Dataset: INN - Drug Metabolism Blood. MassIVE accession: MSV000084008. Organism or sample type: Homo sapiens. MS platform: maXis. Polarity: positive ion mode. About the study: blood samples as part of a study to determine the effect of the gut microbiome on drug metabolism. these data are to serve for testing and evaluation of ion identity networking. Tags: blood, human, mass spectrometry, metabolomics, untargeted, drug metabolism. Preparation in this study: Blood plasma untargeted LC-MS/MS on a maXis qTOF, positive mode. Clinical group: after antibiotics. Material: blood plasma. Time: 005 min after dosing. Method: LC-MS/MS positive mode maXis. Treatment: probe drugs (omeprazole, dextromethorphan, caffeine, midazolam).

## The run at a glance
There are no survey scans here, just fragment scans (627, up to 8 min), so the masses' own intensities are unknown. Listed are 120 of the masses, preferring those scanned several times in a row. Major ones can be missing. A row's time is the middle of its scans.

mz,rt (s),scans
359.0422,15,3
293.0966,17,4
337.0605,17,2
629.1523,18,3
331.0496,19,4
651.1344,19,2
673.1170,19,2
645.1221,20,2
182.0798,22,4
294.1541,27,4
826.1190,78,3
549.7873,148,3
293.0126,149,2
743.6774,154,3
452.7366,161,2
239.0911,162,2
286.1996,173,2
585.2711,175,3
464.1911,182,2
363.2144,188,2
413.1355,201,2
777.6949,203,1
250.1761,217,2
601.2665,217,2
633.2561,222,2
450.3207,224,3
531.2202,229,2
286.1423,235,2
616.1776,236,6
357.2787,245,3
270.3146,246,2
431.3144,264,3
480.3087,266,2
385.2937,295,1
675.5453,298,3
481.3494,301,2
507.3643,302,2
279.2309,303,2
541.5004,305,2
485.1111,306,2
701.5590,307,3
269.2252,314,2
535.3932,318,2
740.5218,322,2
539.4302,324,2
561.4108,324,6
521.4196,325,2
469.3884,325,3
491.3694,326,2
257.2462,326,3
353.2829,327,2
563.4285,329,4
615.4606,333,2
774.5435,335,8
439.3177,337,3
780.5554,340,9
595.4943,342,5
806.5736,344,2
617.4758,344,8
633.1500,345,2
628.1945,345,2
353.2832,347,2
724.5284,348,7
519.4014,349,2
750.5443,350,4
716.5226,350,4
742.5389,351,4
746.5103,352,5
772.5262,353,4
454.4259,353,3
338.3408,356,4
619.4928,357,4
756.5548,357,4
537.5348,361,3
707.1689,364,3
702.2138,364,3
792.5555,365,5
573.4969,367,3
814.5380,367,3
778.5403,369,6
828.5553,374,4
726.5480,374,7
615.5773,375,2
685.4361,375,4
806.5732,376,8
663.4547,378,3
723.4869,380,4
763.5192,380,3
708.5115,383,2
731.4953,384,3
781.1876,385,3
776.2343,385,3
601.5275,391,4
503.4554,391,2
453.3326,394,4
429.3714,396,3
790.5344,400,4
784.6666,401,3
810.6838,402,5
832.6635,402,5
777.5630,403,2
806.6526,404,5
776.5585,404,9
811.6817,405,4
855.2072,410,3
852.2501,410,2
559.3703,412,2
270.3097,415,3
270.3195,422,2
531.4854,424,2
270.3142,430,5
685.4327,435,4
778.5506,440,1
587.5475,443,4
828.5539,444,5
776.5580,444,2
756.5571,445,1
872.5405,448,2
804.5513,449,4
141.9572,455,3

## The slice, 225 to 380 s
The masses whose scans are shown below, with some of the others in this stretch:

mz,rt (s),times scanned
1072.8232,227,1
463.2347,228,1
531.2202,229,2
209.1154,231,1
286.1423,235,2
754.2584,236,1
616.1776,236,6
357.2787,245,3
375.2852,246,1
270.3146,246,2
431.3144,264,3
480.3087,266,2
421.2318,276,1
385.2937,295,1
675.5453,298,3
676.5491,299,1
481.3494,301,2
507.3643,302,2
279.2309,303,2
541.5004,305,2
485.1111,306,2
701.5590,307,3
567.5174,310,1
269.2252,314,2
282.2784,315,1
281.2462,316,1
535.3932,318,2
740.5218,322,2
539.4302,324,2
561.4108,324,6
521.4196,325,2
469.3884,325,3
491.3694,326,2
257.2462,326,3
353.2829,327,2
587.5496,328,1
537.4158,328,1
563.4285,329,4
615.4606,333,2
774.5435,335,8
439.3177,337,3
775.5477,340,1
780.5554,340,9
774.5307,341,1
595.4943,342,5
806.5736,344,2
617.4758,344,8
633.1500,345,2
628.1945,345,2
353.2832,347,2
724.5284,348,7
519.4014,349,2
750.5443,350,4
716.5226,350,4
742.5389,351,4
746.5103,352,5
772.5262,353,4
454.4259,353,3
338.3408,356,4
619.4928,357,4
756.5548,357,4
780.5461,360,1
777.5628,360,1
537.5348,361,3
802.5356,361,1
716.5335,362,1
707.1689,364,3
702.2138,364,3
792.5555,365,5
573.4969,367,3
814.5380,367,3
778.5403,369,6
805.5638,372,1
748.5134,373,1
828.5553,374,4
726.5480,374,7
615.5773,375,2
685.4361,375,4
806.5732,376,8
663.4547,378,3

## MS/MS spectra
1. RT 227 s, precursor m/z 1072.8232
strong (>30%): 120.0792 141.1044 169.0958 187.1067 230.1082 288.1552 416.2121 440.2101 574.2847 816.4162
No formula scored well. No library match.

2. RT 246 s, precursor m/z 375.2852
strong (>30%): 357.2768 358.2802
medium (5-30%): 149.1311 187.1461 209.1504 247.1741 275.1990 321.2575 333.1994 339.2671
Ion C24H39O3+, likely [M+H]+ of C24H38O3; structure open. A better scan would help confirm this.
Annotated peaks:
149.1311 C11H17+
187.1461 C14H19+
275.1990 C18H27O2+
321.2575 C24H33+
339.2671 C24H35O+
357.2768 C24H37O2+

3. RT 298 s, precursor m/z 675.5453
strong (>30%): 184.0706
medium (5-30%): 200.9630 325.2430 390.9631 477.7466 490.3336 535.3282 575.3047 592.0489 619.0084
Best ion formula, uncertain: C37H76N2O6P+.

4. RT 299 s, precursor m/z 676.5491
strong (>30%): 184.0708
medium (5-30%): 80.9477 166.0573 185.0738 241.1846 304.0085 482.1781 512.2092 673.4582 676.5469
Best ion formula, uncertain: C37H76N2O6P+. What was isolated is the M+1 isotope of that ion.

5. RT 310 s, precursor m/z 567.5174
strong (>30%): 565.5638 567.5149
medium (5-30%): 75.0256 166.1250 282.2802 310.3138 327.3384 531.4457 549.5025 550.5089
Precursor loses H2O to 549.5025. No formula scored well. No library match.

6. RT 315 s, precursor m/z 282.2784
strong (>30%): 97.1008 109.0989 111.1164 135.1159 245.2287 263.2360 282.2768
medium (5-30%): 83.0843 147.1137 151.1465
Ion C18H36NO+, likely [M+H]+ of C18H35NO; structure open.
Annotated peaks:
83.0843 C6H11+
97.1008 C7H13+
111.1164 C8H15+
135.1159 C10H15+
151.1465 C11H19+
282.2768 C18H36NO+ (precursor)

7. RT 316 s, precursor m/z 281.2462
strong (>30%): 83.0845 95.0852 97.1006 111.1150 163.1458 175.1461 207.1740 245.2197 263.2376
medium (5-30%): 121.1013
Ion C18H33O2+, likely [M+H]+ of C18H32O2; structure open. Class: Fatty Acyls.
Annotated peaks:
83.0845 C6H11+
95.0852 C7H11+
97.1006 C7H13+
111.1150 C8H15+
121.1013 C9H13+
207.1740 C14H23O+
263.2376 C18H31O+

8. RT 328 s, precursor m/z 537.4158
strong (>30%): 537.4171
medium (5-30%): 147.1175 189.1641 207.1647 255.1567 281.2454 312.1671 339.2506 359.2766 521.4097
Ion C30H58NaO6+, likely [M+Na]+ of C30H58O6; structure open. This ion alone may not settle the call.
Annotated peaks:
147.1175 C11H15+
189.1641 C14H21+
359.2766 C20H39O5+
537.4171 C30H58NaO6+ (precursor)

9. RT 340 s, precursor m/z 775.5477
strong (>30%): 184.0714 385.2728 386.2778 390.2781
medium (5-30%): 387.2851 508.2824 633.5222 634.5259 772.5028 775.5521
Best ion formula, uncertain: C45H77NO7P+. What was isolated is the M+1 isotope of that ion.

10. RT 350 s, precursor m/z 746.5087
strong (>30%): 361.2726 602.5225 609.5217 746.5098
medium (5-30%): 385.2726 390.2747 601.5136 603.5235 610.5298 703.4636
Likely the lipid PE O-36:5 (C41H74NO7P, [M+Na]+). This ion alone may not settle the call.
Annotated peaks:
609.5217 C39H70NaO3+
703.4636 C39H69NaO7P+
746.5098 C41H74NNaO7P+ (precursor)

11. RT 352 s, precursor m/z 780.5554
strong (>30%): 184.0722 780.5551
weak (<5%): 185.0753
Level 3: PC 36:5 | C44H78NO8P | [M+H]+. Only the total of carbons and double bonds is known.
Annotated peaks:
184.0722 C5H15NO4P+
780.5551 C44H79NO8P+ (precursor)

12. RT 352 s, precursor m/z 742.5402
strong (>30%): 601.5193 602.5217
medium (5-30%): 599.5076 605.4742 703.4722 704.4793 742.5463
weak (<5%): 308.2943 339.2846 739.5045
[M+H]+ of PE 36:3, C41H76NO8P (rule-based lipid annotation). Sum composition; the individual chains are not resolved.
Annotated peaks:
308.2943 C20H38NO+
599.5076 C39H67O4+
601.5193 C39H69O4+
742.5463 C41H77NO8P+ (precursor)

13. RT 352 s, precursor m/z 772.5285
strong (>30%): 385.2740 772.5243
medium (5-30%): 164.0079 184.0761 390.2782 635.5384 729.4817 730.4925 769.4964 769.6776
[M+Na]+ of PE O-38:6, C43H76NO7P. This ion alone may not settle the call.
Annotated peaks:
164.0079 C2H8NNaO4P+
184.0761 C12H10NO+
635.5384 C41H72NaO3+
729.4817 C41H71NaO7P+
772.5243 C43H76NNaO7P+ (precursor)

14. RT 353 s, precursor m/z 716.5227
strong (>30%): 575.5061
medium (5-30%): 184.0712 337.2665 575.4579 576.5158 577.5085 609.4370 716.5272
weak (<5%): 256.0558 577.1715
The ion is C39H75NO8P+. Class: Glycerophospholipids.
Annotated peaks:
184.0712 C5H15NO4P+
256.0558 C7H15NO7P+
575.5061 C37H67O4+
716.5272 C39H75NO8P+ (precursor)

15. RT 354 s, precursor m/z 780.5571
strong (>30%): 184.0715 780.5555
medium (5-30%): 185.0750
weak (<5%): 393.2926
Lipid: PC 36:5 (C44H78NO8P, [M+H]+).
Annotated peaks:
184.0715 C5H15NO4P+

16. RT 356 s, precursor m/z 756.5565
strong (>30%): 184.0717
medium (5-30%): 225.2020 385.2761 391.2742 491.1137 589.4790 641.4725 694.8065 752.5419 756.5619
Level 3: PC 34:3 | C42H78NO8P | [M+H]+.
Annotated peaks:
184.0717 C5H15NO4P+
385.2761 C25H37O3+
756.5619 C42H79NO8P+ (precursor)

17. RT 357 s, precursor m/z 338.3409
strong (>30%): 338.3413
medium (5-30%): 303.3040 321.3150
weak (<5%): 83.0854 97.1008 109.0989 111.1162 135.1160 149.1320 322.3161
[M+H]+ of FA 22:1 amide, C22H43NO; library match, given at the level the spectrum supports. The chain is known only by its carbons and double bonds. Belongs to fatty acid amide.
Annotated peaks:
83.0854 C6H11+
97.1008 C7H13+
111.1162 C8H15+
135.1160 C10H15+
149.1320 C11H17+
303.3040 C22H39+
321.3150 C22H41O+
338.3413 C22H44NO+ (precursor)

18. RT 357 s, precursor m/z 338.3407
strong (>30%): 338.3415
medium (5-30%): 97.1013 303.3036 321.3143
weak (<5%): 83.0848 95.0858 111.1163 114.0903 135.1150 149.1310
C22H43NO, seen as [M+H]+: FA 22:1 amide. Double-bond position and branching are not determined. (fatty acid amide).
Annotated peaks:
83.0848 C6H11+
95.0858 C7H11+
97.1013 C7H13+
111.1163 C8H15+
114.0903 C6H12NO+
135.1150 C10H15+
149.1310 C11H17+
303.3036 C22H39+
321.3143 C22H41O+
338.3415 C22H44NO+ (precursor)

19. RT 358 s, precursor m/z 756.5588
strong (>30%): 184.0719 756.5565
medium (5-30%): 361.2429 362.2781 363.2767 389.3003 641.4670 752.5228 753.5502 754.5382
phosphatidylcholine; PC 34:3; C42H78NO8P; [M+H]+.
Annotated peaks:
184.0719 C5H15NO4P+
362.2781 C19H41NO3P+
641.4670 C40H66O4P+
756.5565 C42H79NO8P+ (precursor)

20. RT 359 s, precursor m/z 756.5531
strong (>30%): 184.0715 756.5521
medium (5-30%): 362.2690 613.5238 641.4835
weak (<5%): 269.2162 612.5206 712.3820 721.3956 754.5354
Level 3: PC 34:3 | C42H78NO8P | [M+H]+. Sum composition; the individual chains are not resolved.
Annotated peaks:
184.0715 C5H15NO4P+
362.2690 C22H36NO3+
613.5238 C40H69O4+
756.5521 C42H79NO8P+ (precursor)

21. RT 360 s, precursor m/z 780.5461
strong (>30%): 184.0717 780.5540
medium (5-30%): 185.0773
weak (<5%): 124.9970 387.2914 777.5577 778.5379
No formula scored well. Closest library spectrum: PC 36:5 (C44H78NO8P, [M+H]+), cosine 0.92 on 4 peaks; too weak to name it.

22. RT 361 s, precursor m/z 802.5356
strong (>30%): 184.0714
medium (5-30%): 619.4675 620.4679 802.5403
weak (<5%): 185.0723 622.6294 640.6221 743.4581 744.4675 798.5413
Tentatively the lipid PC 38:8 (C46H76NO8P, [M+H]+).
Annotated peaks:
184.0714 C5H15NO4P+
743.4581 C43H68O8P+
802.5403 C46H77NO8P+ (precursor)

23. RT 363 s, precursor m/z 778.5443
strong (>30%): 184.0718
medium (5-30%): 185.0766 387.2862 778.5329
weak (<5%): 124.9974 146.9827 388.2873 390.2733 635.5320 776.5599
[M+H]+ of PC 36:6, C44H76NO8P.
Annotated peaks:
184.0718 C5H15NO4P+
387.2862 C25H39O3+
778.5329 C44H77NO8P+ (precursor)

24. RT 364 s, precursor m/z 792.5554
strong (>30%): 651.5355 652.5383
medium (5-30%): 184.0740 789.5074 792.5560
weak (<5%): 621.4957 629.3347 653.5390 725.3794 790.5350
The ion is C45H79NO8P+. Class: Glycerophospholipids.
Annotated peaks:
651.5355 C43H71O4+
792.5560 C45H79NO8P+ (precursor)

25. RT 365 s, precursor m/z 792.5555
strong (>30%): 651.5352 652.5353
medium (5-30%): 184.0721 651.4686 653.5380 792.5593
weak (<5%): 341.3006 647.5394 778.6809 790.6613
The ion is C45H79NO8P+. Class: Glycerophospholipids.
Annotated peaks:
184.0721 C5H15NO4P+
651.5352 C43H71O4+
792.5593 C45H79NO8P+ (precursor)

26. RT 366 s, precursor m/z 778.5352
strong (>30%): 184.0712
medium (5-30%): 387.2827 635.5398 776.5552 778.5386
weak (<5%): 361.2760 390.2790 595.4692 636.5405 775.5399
Level 3: PC 36:6 | C44H76NO8P | [M+H]+.
Annotated peaks:
184.0712 C5H15NO4P+
778.5386 C44H77NO8P+ (precursor)

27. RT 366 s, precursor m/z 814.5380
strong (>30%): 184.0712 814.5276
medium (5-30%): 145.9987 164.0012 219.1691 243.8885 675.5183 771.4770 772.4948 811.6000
The ion is C45H78NNaO8P+. Class: Glycerophospholipids. This ion alone may not settle the call.
Annotated peaks:
772.4948 C42H72NNaO8P+
814.5276 C45H78NNaO8P+ (precursor)

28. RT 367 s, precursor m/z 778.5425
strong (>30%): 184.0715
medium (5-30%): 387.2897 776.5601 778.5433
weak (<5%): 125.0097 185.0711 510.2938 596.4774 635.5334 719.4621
[M+H]+ of PC 36:6, C44H76NO8P.
Annotated peaks:
184.0715 C5H15NO4P+
387.2897 C25H39O3+
719.4621 C41H68O8P+
778.5433 C44H77NO8P+ (precursor)

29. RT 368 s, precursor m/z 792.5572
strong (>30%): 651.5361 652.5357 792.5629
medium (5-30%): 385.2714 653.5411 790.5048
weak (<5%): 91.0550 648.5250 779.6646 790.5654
Lipid: PE 40:6 (C45H78NO8P, [M+H]+).
Annotated peaks:
651.5361 C43H71O4+
792.5629 C45H79NO8P+ (precursor)

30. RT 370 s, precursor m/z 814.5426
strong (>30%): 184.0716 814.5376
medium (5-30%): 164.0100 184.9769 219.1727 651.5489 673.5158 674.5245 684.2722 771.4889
Appears at about the same time as scan 29, and together they fit one molecule, C45H78NO8P, as [M+H]+ there and [M+Na]+ here. That would make the ion C45H78NNaO8P+.
Annotated peaks:
673.5158 C43H70NaO4+
771.4889 C43H73NaO8P+
814.5376 C45H78NNaO8P+ (precursor)

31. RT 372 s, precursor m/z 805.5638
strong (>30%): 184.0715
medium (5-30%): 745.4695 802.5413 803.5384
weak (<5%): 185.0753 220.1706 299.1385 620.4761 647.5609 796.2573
Tentatively the lipid PC 38:7 (C46H78NO8P, [M+H]+). What was isolated is the M+1 isotope of that ion.

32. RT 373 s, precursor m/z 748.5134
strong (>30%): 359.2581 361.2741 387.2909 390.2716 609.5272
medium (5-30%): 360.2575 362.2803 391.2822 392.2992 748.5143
Candidate ion formulas, none certain: C39H75NO10P+, score 0.24. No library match.

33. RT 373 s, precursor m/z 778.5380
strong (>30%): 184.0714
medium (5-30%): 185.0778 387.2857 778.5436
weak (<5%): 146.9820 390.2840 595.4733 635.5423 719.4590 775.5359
[M+H]+ of PC 36:6, C44H76NO8P.
Annotated peaks:
184.0714 C5H15NO4P+
719.4590 C41H68O8P+
778.5436 C44H77NO8P+ (precursor)

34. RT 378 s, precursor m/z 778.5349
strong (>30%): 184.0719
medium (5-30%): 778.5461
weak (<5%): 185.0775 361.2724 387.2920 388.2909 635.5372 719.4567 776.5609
[M+H]+ of PC 36:6, C44H76NO8P.
Annotated peaks:
184.0719 C5H15NO4P+
778.5461 C44H77NO8P+ (precursor)

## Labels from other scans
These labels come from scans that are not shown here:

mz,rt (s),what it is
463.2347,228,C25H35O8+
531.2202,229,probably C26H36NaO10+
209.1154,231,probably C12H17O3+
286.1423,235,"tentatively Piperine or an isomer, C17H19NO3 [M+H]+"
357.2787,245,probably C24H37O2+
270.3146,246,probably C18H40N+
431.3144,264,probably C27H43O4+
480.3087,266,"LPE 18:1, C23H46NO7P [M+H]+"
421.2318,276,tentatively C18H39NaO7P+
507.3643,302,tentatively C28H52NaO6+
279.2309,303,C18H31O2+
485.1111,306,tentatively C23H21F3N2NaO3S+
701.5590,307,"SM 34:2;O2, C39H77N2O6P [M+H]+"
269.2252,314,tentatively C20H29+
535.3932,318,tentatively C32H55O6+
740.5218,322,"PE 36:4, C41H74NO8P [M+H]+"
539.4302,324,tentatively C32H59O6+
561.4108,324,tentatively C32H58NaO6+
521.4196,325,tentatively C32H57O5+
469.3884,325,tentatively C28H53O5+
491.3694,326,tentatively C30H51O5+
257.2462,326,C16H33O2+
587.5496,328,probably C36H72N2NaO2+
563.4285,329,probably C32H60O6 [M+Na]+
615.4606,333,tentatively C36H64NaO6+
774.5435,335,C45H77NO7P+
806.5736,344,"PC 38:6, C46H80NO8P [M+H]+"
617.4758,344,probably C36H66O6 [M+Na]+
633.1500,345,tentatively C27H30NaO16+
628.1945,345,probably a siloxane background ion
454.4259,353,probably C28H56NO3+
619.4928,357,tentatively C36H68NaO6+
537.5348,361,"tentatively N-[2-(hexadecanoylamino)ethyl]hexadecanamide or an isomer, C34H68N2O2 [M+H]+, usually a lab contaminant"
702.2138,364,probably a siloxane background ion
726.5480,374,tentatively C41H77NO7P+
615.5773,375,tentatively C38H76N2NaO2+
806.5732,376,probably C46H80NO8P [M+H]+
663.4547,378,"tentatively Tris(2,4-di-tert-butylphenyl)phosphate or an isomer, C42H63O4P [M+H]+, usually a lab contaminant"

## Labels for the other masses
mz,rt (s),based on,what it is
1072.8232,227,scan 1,unassigned
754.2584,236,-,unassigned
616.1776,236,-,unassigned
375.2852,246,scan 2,probably C24H38O3 [M+H]+
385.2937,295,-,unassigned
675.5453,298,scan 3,tentatively C37H76N2O6P+
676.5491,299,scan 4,perhaps an isotope peak of C37H76N2O6P+
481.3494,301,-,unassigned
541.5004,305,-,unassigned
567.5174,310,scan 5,unassigned
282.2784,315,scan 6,probably C18H35NO [M+H]+
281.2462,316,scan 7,probably C18H32O2 [M+H]+
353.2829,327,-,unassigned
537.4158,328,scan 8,probably C30H58O6 [M+Na]+
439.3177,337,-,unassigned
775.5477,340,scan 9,perhaps an isotope peak of C45H77NO7P+
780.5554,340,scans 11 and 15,"PC 36:5, C44H78NO8P [M+H]+"
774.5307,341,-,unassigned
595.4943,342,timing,probably [M+H]+ of the molecule that gives 617.4758 (C36H66O6)
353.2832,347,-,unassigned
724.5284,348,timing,probably [M+H]+ of the molecule that gives 746.5103 (likely PE O-36:5)
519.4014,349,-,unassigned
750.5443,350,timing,probably [M+H]+ of the molecule that gives 772.5262 (likely PE O-38:6)
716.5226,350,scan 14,C39H75NO8P+
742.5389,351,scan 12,"PE 36:3, C41H76NO8P [M+H]+"
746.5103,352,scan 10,"likely PE O-36:5, C41H74NO7P [M+Na]+"
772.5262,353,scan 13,"likely PE O-38:6, C43H76NO7P [M+Na]+"
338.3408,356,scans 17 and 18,"putatively FA 22:1 amide, C22H43NO [M+H]+, usually a lab contaminant"
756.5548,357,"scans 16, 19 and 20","PC 34:3, C42H78NO8P [M+H]+"
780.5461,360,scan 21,unassigned
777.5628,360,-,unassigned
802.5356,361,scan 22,"tentatively PC 38:8, C46H76NO8P [M+H]+"
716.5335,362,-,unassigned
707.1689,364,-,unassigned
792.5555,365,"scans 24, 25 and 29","PE 40:6, C45H78NO8P [M+H]+"
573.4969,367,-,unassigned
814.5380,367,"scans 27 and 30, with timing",probably [M+Na]+ of the molecule that gives 792.5555 (PE 40:6)
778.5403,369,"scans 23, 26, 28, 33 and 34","PC 36:6, C44H76NO8P [M+H]+"
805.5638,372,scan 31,perhaps an isotope peak of C46H79NO8P+
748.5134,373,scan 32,unassigned
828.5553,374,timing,probably [M+Na]+ of the molecule that gives 806.5732 (C46H80NO8P)
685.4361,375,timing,"probably [M+Na]+ of the molecule that gives 663.4547 (tentatively Tris(2,4-di-tert-butylphenyl)phosphate or an isomer), usually a lab contaminant"

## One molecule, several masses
- At 344 s, 2 masses probably come from one molecule, C36H66O6: 617.4758 [M+Na]+ and 595.4943 [M+H]+.
- At 352 s, 2 masses probably come from one molecule, likely PE O-36:5 (C41H74NO7P): 746.5103 [M+Na]+ and 724.5284 [M+H]+.
- At 353 s, 2 masses probably come from one molecule, likely PE O-38:6 (C43H76NO7P): 772.5262 [M+Na]+ and 750.5443 [M+H]+.
- At 365 s, 2 masses probably come from one molecule, PE 40:6 (C45H78NO8P): 792.5555 [M+H]+ and 814.5380 [M+Na]+.
- At 376 s, 2 masses probably come from one molecule, C46H80NO8P: 806.5732 [M+H]+ and 828.5553 [M+Na]+.
- At 378 s, 2 masses probably come from one molecule, tentatively Tris(2,4-di-tert-butylphenyl)phosphate or an isomer (C42H63O4P), usually a lab contaminant: 663.4547 [M+H]+ and 685.4361 [M+Na]+.